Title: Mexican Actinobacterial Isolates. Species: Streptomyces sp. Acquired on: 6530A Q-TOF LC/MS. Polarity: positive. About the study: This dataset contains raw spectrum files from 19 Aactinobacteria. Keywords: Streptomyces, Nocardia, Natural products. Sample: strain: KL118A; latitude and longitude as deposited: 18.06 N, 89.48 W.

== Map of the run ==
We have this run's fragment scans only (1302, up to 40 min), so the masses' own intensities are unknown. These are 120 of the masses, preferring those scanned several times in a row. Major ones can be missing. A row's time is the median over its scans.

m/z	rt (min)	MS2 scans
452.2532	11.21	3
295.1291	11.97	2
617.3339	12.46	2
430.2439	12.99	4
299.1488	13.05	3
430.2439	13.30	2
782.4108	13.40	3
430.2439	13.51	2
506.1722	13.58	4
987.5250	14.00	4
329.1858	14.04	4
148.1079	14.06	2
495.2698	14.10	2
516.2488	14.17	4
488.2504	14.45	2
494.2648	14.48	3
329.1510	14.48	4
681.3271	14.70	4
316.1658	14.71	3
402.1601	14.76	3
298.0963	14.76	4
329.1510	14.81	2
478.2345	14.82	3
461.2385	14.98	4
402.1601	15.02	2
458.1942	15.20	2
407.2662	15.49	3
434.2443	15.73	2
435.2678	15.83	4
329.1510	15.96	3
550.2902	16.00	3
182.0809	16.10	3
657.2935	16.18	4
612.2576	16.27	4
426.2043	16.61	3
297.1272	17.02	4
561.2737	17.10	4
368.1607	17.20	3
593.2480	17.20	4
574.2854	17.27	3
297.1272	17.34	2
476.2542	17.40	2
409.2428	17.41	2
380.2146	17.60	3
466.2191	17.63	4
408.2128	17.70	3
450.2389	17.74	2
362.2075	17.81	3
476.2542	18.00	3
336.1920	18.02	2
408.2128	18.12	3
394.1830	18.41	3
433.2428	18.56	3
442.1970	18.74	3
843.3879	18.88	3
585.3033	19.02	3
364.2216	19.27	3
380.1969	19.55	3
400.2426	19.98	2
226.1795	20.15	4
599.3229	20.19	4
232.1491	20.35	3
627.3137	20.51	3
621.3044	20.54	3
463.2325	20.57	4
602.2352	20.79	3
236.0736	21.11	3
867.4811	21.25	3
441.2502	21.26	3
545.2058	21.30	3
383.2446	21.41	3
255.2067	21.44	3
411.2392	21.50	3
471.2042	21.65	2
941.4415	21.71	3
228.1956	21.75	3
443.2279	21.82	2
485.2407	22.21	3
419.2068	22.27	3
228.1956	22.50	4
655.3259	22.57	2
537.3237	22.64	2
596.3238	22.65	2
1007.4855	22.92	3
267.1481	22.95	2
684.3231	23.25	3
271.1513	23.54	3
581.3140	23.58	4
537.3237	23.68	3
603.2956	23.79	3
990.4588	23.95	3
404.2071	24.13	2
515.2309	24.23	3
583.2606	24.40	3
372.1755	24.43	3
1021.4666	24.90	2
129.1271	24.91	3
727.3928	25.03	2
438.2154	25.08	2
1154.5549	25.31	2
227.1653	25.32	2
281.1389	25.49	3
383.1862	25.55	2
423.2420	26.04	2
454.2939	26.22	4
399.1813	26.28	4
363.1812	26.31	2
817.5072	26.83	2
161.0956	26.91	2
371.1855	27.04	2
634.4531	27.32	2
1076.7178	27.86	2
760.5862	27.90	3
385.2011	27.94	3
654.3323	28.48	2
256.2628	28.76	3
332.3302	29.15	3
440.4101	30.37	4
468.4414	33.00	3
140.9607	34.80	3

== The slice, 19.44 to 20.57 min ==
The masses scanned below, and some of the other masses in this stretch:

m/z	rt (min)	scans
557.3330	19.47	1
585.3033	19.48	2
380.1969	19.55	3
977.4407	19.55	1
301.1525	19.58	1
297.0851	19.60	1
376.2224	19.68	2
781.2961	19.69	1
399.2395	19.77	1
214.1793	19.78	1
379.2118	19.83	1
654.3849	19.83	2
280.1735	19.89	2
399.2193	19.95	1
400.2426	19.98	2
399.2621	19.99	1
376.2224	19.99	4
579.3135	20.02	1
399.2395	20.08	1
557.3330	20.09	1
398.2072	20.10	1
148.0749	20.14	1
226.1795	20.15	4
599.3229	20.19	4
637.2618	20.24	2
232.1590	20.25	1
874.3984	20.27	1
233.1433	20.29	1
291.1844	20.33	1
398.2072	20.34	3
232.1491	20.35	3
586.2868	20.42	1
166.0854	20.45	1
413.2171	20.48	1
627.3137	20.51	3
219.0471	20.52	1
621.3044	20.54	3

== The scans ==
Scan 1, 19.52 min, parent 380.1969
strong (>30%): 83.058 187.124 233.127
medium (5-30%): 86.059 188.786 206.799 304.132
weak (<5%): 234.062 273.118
Ranked ion formulas (unconfirmed): C22H26N3O3+, score 0.51. The first would be C22H25N3O3 as [M+H]+. Assuming C22H26N3O3+: peaks explained: 304.132 C20H18NO2+, 234.062 C14H8N3O+, 233.127 C13H17N2O2+, 187.124 C12H15N2+, 86.059 C4H8NO+, 83.058 C4H7N2+.

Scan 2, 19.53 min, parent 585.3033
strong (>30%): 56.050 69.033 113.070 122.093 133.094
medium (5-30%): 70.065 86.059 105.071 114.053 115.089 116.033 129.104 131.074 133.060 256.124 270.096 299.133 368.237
Low-mass fragments fit 116.033 C4H6NO3+, 86.059 C4H8NO+, 70.065 C4H8N+, 56.050 C3H6N+. Possible markers: 70.065 (proline immonium).

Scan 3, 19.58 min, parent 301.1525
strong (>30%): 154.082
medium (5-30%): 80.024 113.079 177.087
Ion formula probably C15H22N2NaO3+.
Peak assignments: 154.082: C6H13NNaO2+ | 177.087: C9H14NaO2+

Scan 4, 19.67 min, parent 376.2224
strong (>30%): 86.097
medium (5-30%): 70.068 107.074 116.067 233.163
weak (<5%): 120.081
[M+H]+ of C20H29N3O4; a weak lead is Leu-Phe-Pro, CC(C)CC(N)C(=O)NC(Cc1ccccc1)C(=O)N1CCCC1C(=O)O or something close to it.
Peak assignments: 86.097: C5H12N+ | 233.163: C14H21N2O+
Possible structures for C20H29N3O4 [M+H]+ (probability): Leu-Phe-Pro, CC(C)CC(N)C(=O)NC(Cc1ccccc1)C(=O)N1CCCC1C(=O)O 25% | Ile-Phe-Pro, CCC(C)C(N)C(=O)NC(Cc1ccccc1)C(=O)N1CCCC1C(=O)O 9% | Phe-Leu-Pro, CC(C)CC(NC(=O)C(N)Cc1ccccc1)C(=O)N1CCCC1C(=O)O 4% | Phe-Ile-Pro, CCC(C)C(NC(=O)C(N)Cc1ccccc1)C(=O)N1CCCC1C(=O)O 4% | not listed 58%

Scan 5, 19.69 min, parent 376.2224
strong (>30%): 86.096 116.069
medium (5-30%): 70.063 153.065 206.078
Ion formula probably C20H30N3O4+.
Peak assignments: 86.096: C5H12N+ | 116.069: C5H10NO2+ | 153.065: C7H9N2O2+ | 206.078: C11H12NO3+

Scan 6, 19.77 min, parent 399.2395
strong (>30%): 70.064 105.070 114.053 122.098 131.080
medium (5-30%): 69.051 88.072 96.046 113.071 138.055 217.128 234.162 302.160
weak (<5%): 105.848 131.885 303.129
Low-mass fragments fit 113.071 C5H9N2O+, 70.064 C4H8N+. Possible markers: 70.064 (proline immonium).

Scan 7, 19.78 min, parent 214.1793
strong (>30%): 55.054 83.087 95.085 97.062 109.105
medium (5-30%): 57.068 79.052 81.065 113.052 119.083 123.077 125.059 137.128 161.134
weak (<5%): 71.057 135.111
Ion formula C12H24NO2+; adduct and structure open. Much of the strong signal is not assigned to this ion.

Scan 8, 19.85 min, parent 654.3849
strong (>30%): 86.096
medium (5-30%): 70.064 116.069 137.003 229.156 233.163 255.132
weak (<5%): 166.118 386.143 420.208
Low-mass fragments fit 116.069 C5H10NO2+, 86.096 C5H12N+, 70.064 C4H8N+. Possible markers: 86.096 (leucine or isoleucine immonium).

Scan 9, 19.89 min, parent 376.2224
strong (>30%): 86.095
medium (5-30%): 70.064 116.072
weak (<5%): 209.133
Ion formula probably C20H30N3O4+.
Peak assignments: 70.064: C4H8N+ | 86.095: C5H12N+
Possible structures for C20H29N3O4 [M+H]+ (probability): Leu-Phe-Pro, CC(C)CC(N)C(=O)NC(Cc1ccccc1)C(=O)N1CCCC1C(=O)O 37% | not listed 63%

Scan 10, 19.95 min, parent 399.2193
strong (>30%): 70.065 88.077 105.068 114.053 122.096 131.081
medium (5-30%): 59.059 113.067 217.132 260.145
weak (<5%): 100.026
Low-mass fragments fit 88.077 C4H10NO+, 70.065 C4H8N+, 59.059 C2H7N2+. Possible markers: 70.065 (proline immonium).

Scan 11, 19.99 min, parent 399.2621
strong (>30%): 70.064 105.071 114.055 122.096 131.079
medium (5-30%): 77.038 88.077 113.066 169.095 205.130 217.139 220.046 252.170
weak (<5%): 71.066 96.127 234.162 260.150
Low-mass fragments fit 131.079 C5H11N2O2+, 88.077 C4H10NO+, 70.064 C4H8N+. Possible markers: 70.064 (proline immonium).

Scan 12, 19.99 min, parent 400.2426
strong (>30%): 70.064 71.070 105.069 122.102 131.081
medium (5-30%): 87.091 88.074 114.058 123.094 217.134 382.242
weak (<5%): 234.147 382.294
Low-mass fragments fit 88.074 C4H10NO+, 87.091 C4H11N2+, 70.064 C4H8N+. Possible markers: 70.064 (proline immonium).

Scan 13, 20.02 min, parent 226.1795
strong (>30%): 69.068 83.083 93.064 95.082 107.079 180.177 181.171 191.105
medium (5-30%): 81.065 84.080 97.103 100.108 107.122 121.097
Ion formula C13H24NO2+; adduct and structure open. This scan alone may not settle the call. Much of the strong signal is not assigned to this ion.

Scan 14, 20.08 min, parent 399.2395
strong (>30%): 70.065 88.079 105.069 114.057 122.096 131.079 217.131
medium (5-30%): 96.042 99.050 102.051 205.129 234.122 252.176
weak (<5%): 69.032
Low-mass fragments fit 122.096 C8H12N+, 70.065 C4H8N+. Possible markers: 70.065 (proline immonium).

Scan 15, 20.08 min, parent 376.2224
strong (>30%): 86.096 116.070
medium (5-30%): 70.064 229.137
Ion formula probably C20H30N3O4+.
Peak assignments: 70.064: C4H8N+ | 86.096: C5H12N+ | 116.070: C5H10NO2+
Possible structures for C20H29N3O4 [M+H]+ (probability): Leu-Phe-Pro, CC(C)CC(N)C(=O)NC(Cc1ccccc1)C(=O)N1CCCC1C(=O)O 42% | Ile-Phe-Pro, CCC(C)C(N)C(=O)NC(Cc1ccccc1)C(=O)N1CCCC1C(=O)O 8% | not listed 50%

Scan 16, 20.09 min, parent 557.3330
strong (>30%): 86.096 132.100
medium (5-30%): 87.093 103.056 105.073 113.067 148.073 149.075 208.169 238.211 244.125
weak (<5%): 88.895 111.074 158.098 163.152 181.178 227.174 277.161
Low-mass fragments fit 87.093 C4H11N2+, 86.096 C5H12N+. Possible markers: 86.096 (leucine or isoleucine immonium).

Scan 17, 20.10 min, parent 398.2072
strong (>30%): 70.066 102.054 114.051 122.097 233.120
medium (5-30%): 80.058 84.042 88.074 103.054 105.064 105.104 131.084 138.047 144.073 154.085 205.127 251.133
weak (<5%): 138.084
Low-mass fragments fit 122.097 C8H12N+, 105.064 C3H9N2O2+, 102.054 C4H8NO2+, 88.074 C4H10NO+, 70.066 C4H8N+. Possible markers: 70.066 (proline immonium).

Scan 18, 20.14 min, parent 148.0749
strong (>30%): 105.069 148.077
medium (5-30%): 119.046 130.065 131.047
Ion C9H10NO+, likely [M+H]+ of C9H9NO; structure open.
Peak assignments: 105.069: C8H9+ (loss of HNCO) | 130.065: C9H8N+ (loss of H2O) | 131.047: C9H7O+ (loss of NH3) | 148.077: precursor
Possible structures for C9H9NO [M+H]+ (probability): OC1=NCCc2ccccc21 19% | 2-phenylethyl isocyanate, O=C=NCCc1ccccc1 3% | not listed 78%

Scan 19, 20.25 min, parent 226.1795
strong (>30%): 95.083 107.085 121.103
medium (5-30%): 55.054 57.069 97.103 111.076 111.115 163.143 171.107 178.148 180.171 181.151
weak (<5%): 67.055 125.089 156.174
Ion formula probably C13H24NO2+.
Peak assignments: 55.054: C4H7+ | 57.069: C4H9+ | 67.055: C5H7+ | 95.083: C7H11+ | 107.085: C8H11+ | 111.115: C8H15+ | 156.174: C10H22N+ (loss of C3H2O2)

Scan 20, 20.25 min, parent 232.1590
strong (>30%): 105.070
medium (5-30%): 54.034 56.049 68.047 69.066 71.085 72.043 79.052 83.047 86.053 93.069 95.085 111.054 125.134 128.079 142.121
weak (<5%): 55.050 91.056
Low-mass fragments fit 95.085 C7H11+, 71.085 C5H11+, 56.049 C3H6N+, 54.034 C3H4N+.

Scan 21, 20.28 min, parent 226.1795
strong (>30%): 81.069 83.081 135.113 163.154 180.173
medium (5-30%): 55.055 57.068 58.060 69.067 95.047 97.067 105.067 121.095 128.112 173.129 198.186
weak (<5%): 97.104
Ion C13H24NO2+, likely [M+H]+ of C13H23NO2; structure open. Much of the strong signal is not assigned to this ion.

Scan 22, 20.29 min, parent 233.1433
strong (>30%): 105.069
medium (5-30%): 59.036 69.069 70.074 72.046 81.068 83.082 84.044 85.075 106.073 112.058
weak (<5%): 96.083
Low-mass fragments fit 85.075 C4H9N2+, 72.046 C3H6NO+, 69.069 C5H9+.

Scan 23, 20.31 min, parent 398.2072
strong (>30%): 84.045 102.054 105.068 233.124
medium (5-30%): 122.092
Ion C22H28N3O4+, likely [M+H]+ of C22H27N3O4; structure open.
Peak assignments: 84.045: C4H6NO+ | 102.054: C4H8NO2+ | 105.068: C8H9+ | 122.092: C3H12N3O2+ | 233.124: C13H17N2O2+
Possible structures for C22H27N3O4 [M+H]+ (probability): NC(Cc1ccccc1)C(=O)NC(CCC(=O)O)C(=O)NCCc1ccccc1 (in silico) 15% | NC(CCC(=O)O)C(=O)NC(Cc1ccccc1)C(=O)NCCc1ccccc1 (in silico) 9% | not listed 76%

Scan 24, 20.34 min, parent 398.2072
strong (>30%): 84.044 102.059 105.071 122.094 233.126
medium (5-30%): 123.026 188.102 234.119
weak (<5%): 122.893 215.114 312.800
Ion C22H28N3O4+, likely [M+H]+ of C22H27N3O4; structure open.
Peak assignments: 84.044: C4H6NO+ | 105.071: C8H9+ | 122.094: C8H12N+ | 188.102: C7H14N3O3+ | 233.126: C13H17N2O2+
Possible structures for C22H27N3O4 [M+H]+ (probability): NC(Cc1ccccc1)C(=O)NC(CCC(=O)O)C(=O)NCCc1ccccc1 (in silico) 18% | NC(CCC(=O)O)C(=O)NC(Cc1ccccc1)C(=O)NCCc1ccccc1 (in silico) 3% | not listed 79%

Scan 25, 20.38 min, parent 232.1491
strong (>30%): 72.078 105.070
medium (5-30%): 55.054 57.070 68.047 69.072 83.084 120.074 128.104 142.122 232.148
Low-mass fragments fit 57.070 C4H9+, 55.054 C4H7+.

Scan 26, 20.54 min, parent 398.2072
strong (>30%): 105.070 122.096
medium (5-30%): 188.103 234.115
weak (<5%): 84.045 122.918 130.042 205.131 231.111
Ion C22H28N3O4+, likely [M+H]+ of C22H27N3O4; structure open. This scan alone may not settle the call.
Peak assignments: 84.045: C4H6NO+ | 105.070: C8H9+ | 122.096: C8H12N+ | 231.111: C13H15N2O2+
Possible structures for C22H27N3O4 [M+H]+ (probability): NC(Cc1ccccc1)C(=O)NC(CCC(=O)O)C(=O)NCCc1ccccc1 (in silico) 13% | not listed 87%

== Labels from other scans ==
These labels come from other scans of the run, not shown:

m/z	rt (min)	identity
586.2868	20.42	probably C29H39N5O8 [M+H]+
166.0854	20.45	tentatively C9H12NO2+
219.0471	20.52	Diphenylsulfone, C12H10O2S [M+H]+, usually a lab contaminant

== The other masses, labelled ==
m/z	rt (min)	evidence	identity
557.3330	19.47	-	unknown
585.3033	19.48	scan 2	unknown
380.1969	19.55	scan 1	unknown
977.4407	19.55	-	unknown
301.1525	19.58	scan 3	tentatively C15H22N2NaO3+
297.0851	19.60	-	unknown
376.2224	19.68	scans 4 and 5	tentatively Leu-Phe-Pro or an isomer, C20H29N3O4 [M+H]+
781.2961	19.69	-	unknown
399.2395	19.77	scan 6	unknown
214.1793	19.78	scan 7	probably C12H24NO2+ (the spectrum may be mixed)
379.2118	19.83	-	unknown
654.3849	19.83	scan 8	unknown
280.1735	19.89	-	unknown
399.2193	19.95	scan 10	unknown
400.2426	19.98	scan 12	unknown
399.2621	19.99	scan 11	unknown
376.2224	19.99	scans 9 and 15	tentatively C20H30N3O4+
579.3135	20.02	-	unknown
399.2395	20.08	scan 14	unknown
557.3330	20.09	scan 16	unknown
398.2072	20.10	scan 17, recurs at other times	unknown (perhaps background, or a peak's tail)
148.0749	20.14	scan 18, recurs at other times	probably C9H9NO [M+H]+ (perhaps background, or a peak's tail)
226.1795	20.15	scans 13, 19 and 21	probably C13H23NO2 [M+H]+ (the spectrum may be mixed)
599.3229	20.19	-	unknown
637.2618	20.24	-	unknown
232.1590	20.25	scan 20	unknown
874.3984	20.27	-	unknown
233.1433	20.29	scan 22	unknown
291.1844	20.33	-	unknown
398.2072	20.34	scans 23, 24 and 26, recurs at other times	probably C22H27N3O4 [M+H]+ (perhaps background, or a peak's tail)
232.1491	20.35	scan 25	unknown
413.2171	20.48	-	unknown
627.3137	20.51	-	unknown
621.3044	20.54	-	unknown